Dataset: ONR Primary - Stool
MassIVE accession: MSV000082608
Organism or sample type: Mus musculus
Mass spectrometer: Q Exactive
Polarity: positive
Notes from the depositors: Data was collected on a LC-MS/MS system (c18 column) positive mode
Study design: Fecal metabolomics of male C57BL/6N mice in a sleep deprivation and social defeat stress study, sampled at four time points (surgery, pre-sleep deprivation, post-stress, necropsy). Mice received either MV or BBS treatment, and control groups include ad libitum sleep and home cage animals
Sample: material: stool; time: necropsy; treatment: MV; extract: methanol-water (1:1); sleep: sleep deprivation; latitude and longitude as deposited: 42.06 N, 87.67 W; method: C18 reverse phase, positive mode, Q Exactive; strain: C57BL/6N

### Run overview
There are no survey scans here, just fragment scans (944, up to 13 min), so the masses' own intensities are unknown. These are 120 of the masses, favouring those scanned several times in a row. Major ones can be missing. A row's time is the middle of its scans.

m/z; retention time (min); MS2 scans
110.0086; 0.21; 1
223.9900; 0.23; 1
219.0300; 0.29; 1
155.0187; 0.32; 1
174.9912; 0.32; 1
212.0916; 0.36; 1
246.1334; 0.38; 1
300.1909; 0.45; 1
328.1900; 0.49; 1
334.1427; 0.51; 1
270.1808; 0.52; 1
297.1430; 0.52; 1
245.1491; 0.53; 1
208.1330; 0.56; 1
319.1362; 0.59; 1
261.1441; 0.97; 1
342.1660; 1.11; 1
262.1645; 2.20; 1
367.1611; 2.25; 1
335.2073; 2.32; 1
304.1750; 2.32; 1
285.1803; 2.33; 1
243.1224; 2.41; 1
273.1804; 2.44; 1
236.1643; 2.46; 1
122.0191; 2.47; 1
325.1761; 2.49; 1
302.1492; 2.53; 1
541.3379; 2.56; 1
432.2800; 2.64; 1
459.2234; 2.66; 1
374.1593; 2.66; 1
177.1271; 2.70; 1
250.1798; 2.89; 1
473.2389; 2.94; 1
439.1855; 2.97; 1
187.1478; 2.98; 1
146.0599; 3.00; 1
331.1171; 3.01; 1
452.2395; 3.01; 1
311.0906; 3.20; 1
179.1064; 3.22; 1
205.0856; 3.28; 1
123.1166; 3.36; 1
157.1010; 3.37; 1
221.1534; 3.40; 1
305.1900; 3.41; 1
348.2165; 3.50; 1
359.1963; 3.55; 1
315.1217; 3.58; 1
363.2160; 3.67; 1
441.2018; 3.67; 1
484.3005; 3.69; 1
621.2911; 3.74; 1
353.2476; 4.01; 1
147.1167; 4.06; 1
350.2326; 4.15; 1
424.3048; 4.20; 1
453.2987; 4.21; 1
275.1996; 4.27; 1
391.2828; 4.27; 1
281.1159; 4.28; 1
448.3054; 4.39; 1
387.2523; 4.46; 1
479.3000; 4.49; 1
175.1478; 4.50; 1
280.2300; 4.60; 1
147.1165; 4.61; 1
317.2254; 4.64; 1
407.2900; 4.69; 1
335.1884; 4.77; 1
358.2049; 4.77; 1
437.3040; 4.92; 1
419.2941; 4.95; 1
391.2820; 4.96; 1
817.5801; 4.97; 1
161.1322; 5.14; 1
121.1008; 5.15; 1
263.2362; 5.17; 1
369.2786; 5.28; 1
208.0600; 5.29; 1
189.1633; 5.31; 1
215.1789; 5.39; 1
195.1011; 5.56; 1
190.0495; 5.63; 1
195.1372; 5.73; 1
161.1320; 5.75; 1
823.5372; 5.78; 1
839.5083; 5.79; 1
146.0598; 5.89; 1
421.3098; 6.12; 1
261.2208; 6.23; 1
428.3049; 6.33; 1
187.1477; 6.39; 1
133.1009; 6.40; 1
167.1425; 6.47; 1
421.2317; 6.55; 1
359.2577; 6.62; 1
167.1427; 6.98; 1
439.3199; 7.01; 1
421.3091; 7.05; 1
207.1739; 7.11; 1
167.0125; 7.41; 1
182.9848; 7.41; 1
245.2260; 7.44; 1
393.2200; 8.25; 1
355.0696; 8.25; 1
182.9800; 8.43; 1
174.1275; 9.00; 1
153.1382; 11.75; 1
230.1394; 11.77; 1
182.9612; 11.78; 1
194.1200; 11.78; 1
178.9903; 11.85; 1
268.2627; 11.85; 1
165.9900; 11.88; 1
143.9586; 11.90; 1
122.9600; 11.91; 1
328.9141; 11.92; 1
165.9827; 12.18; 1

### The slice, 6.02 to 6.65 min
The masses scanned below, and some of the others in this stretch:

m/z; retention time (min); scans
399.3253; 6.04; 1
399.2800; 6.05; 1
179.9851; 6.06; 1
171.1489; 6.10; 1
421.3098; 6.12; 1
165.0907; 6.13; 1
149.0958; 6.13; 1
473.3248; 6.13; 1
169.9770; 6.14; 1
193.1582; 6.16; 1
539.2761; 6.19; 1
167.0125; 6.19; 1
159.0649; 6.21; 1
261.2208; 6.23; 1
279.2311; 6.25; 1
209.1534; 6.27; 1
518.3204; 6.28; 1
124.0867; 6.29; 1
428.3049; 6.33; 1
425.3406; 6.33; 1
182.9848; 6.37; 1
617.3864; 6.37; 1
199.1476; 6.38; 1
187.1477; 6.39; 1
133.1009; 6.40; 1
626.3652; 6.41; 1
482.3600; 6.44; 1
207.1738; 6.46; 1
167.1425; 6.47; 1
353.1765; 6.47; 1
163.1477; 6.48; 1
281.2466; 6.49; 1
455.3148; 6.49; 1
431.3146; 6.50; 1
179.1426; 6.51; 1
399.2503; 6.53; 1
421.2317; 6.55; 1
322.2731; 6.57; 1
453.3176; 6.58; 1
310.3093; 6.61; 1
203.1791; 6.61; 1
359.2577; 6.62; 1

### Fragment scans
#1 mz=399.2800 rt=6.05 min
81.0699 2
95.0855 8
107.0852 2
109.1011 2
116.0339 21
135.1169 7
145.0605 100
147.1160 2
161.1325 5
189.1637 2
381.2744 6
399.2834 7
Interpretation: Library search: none. No formula scored well. Low-mass fragments fit 161.1325 C12H17+, 145.0605 C5H9N2O3+, 135.1169 C10H15+, 116.0339 C4H6NO3+, 95.0855 C7H11+.

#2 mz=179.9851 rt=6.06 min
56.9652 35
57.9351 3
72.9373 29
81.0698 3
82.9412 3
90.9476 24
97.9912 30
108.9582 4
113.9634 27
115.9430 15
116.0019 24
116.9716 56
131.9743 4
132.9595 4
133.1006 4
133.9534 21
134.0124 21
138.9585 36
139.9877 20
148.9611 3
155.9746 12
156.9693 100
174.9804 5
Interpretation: Likely iron adduct ion: FeC5H6N3O+.

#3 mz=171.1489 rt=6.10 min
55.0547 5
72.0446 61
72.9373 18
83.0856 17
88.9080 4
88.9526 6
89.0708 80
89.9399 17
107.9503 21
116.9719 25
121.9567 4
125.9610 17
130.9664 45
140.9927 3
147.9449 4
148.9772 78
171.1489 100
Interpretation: [M+H]+ of C9H18N2O; best candidate, uncertain: 3-Cyclohexyl-1,1-dimethylurea, CN(C)C(=O)NC1CCCCC1.

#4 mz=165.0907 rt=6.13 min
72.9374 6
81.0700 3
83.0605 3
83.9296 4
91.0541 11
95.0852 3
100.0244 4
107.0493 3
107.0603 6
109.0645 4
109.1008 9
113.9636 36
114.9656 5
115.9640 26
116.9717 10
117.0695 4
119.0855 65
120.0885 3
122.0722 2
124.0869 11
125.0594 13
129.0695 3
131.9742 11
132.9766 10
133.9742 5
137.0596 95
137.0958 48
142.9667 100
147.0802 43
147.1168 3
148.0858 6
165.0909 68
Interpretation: Ion C10H13O2+, likely [M+H]+ of C10H12O2; structure open.
Annotated peaks: 165.0909 = precursor | 147.0802 = C10H11O+ (loss of H2O) | 137.0958 = C9H13O+ (loss of CO) | 137.0596 = C8H9O2+ (loss of C2H4) | 125.0594 = C7H9O2+ (loss of C3H4) | 119.0855 = C9H11+ (loss of CH2O2) | 117.0695 = C9H9+ (loss of CH4O2) | 109.1008 = C8H13+ (loss of C2O2) | 91.0541 = C7H7+ (loss of C3H6O2)
Ranked candidates for C10H12O2 [M+H]+: Thymoquinone, CC1=CC(=O)C(C(C)C)=CC1=O 0.26 | 3-methyl-6-propan-2-ylcyclohexa-3,5-diene-1,2-dione, CC1=CC=C(C(C)C)C(=O)C1=O 0.09 | 2-methyl-6-propan-2-ylcyclohexa-2,5-diene-1,4-dione, CC1=CC(=O)C=C(C(C)C)C1=O 0.07 | 2-ethylidene-4-propan-2-ylcyclopent-4-ene-1,3-dione, CC=C1C(=O)C=C(C(C)C)C1=O 0.05 | 2,6-dimethyl-2,3-dihydro-1-benzofuran-4-ol, Cc1cc(O)c2c(c1)OC(C)C2 0.04 | other 0.49

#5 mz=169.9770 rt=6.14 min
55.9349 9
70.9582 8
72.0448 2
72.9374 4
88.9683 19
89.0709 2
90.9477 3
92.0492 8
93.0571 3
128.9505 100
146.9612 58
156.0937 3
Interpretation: Reads as inorganic or metal-containing ion.

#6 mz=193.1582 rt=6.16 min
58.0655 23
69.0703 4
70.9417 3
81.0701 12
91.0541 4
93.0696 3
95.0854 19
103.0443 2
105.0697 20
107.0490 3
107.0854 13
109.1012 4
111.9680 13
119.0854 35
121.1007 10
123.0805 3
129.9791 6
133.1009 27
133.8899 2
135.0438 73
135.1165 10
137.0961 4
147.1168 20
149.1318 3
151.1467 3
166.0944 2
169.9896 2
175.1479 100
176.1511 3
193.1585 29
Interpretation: Ion C13H21O+, likely [M+H]+ of C13H20O; structure open.
Annotated peaks: 193.1585 = precursor | 175.1479 = C13H19+ (loss of H2O) | 147.1168 = C11H15+ (loss of C2H6O) | 135.1165 = C10H15+ (loss of C3H6O) | 133.1009 = C10H13+ (loss of C3H8O) | 121.1007 = C9H13+ (loss of C4H8O) | 119.0854 = C9H11+ (loss of C4H10O) | 109.1012 = C8H13+ (loss of C5H8O) | 107.0854 = C8H11+ (loss of C5H10O) | 105.0697 = C8H9+ (loss of C5H12O) | 95.0854 = C7H11+ (loss of C6H10O) | 81.0701 = C6H9+

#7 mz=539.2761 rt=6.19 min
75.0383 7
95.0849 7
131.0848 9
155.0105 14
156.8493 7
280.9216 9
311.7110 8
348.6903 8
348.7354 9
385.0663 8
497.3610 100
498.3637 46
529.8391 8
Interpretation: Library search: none. No formula scored well. Low-mass fragments fit 131.0848 C10H11+, 95.0849 C7H11+.

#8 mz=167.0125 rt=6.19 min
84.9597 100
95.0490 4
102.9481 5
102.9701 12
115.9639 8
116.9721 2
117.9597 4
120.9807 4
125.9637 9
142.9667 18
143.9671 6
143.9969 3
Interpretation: Reads as inorganic or metal-containing ion.

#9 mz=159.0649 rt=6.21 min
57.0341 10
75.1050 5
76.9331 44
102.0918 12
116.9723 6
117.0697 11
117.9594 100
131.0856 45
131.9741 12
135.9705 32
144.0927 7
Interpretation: Reads as inorganic or metal-containing ion. This scan alone may not settle the call.

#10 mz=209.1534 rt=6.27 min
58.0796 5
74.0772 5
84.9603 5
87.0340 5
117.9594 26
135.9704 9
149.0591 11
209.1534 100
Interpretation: Reads as inorganic or metal-containing ion.

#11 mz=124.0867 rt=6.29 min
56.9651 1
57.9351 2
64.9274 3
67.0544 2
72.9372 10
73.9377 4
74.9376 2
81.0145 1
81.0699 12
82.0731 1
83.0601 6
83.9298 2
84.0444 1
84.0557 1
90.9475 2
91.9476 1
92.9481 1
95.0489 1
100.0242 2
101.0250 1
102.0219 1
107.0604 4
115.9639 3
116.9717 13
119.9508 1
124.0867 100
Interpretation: Ion formula C6H10N3+; adduct and structure open.

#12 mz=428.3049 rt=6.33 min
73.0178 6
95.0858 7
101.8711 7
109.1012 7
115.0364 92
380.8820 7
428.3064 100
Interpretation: Best ion formula, uncertain: C22H44NaO6+. What was isolated is the M+1 isotope of that ion.

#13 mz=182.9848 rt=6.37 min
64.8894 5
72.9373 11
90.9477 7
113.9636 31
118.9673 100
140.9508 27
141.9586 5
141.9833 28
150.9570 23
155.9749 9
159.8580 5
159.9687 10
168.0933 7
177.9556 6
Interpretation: Reads as inorganic or metal-containing ion.

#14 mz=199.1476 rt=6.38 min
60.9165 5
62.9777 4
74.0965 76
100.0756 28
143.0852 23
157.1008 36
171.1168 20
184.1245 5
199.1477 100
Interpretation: Ion formula C15H19+; adduct and structure open.

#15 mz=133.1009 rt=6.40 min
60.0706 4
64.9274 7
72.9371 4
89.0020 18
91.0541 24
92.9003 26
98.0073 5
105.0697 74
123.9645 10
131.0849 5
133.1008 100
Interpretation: Ion C10H13+, likely [M+H-H2O]+ of C10H14O; structure open. This scan alone may not settle the call.
Annotated peaks: 133.1008 = precursor | 105.0697 = C8H9+ (loss of C2H4) | 91.0541 = C7H7+ (loss of C3H6)
Ranked candidates for C10H14O [M+H-H2O]+: 4-tert-Butylphenol, CC(C)(C)c1ccc(O)cc1 0.12 | p-Cymen-8-ol, Cc1ccc(C(C)(C)O)cc1 0.04 | Cuminyl alcohol, CC(C)c1ccc(CO)cc1 0.03 | other 0.81

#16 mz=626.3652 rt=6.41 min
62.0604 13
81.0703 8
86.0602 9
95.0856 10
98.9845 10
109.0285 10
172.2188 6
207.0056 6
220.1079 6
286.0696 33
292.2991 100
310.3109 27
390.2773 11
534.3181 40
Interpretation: Best ion formula, uncertain: C29H57NO11P+.
Annotated peaks: 534.3181 = C26H49NO8P+ (loss of C3H8O3) | 390.2773 = C20H41NO4P+ | 310.3109 = C20H40NO+ | 292.2991 = C20H38N+ | 286.0696 = C15H12NO5+ | 207.0056 = C6H8O6P+ | 109.0285 = C6H5O2+ | 98.9845 = H4O4P+ | 95.0856 = C7H11+ | 86.0602 = C4H8NO+ | 81.0703 = C6H9+ | 62.0604 = C2H8NO+

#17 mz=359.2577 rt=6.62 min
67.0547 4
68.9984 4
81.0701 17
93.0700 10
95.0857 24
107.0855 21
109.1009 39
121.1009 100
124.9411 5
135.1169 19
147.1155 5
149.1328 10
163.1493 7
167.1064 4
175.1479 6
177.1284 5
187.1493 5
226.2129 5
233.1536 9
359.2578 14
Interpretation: Ion formula C23H35O3+; adduct and structure open. Likely class: Steroids and steroid derivatives.
Annotated peaks: 359.2578 = precursor | 233.1536 = C15H21O2+ | 175.1479 = C13H19+ | 167.1064 = C10H15O2+ | 149.1328 = C11H17+ | 135.1169 = C10H15+ | 121.1009 = C9H13+ | 109.1009 = C8H13+ | 107.0855 = C8H11+ | 95.0857 = C7H11+ | 93.0700 = C7H9+ | 81.0701 = C6H9+

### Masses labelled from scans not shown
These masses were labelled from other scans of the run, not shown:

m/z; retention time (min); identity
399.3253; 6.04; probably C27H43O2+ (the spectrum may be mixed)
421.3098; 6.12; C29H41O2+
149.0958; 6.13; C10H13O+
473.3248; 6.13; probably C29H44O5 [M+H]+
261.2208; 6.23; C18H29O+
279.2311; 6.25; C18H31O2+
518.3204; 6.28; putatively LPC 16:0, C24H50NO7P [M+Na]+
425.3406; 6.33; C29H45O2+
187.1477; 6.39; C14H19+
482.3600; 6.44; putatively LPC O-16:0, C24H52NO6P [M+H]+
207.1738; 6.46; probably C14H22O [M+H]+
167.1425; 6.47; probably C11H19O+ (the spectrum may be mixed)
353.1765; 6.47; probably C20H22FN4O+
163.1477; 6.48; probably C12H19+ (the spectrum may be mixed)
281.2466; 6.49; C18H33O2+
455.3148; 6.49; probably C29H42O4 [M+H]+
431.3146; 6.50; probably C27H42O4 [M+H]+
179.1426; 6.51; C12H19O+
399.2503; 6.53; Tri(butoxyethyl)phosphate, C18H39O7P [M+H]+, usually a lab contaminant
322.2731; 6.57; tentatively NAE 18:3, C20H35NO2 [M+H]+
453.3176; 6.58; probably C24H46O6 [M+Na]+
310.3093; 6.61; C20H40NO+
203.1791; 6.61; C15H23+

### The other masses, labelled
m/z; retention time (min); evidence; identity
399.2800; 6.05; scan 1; no label
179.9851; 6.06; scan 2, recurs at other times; probably an iron adduct ion (perhaps background, or a peak's tail)
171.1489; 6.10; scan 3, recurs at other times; tentatively 3-Cyclohexyl-1,1-dimethylurea, C9H18N2O [M+H]+ (perhaps background, or a peak's tail)
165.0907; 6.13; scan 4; probably C10H12O2 [M+H]+
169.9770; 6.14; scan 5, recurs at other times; probably an inorganic or metal-containing ion (perhaps background, or a peak's tail)
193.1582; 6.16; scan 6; probably C13H20O [M+H]+
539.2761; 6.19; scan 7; no label
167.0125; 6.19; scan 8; probably an inorganic or metal-containing ion
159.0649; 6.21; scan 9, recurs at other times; probably an inorganic or metal-containing ion (perhaps background, or a peak's tail)
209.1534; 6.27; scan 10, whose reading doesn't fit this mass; no label
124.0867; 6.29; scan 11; probably C6H10N3+
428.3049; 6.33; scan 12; perhaps an isotope peak of C22H44NaO6+
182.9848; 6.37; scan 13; probably an inorganic or metal-containing ion
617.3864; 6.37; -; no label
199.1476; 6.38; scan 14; probably C15H19+
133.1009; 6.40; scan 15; probably C10H14O [M+H-H2O]+
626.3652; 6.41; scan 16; tentatively C29H57NO11P+
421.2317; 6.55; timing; probably [M+Na]+ of the molecule that gives 399.2503 (Tri(butoxyethyl)phosphate), usually a lab contaminant
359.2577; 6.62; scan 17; C23H35O3+

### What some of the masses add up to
- At 6.53 min, 2 masses probably come from one molecule, Tri(butoxyethyl)phosphate (C18H39O7P), usually a lab contaminant: 399.2503 [M+H]+ and 421.2317 [M+Na]+.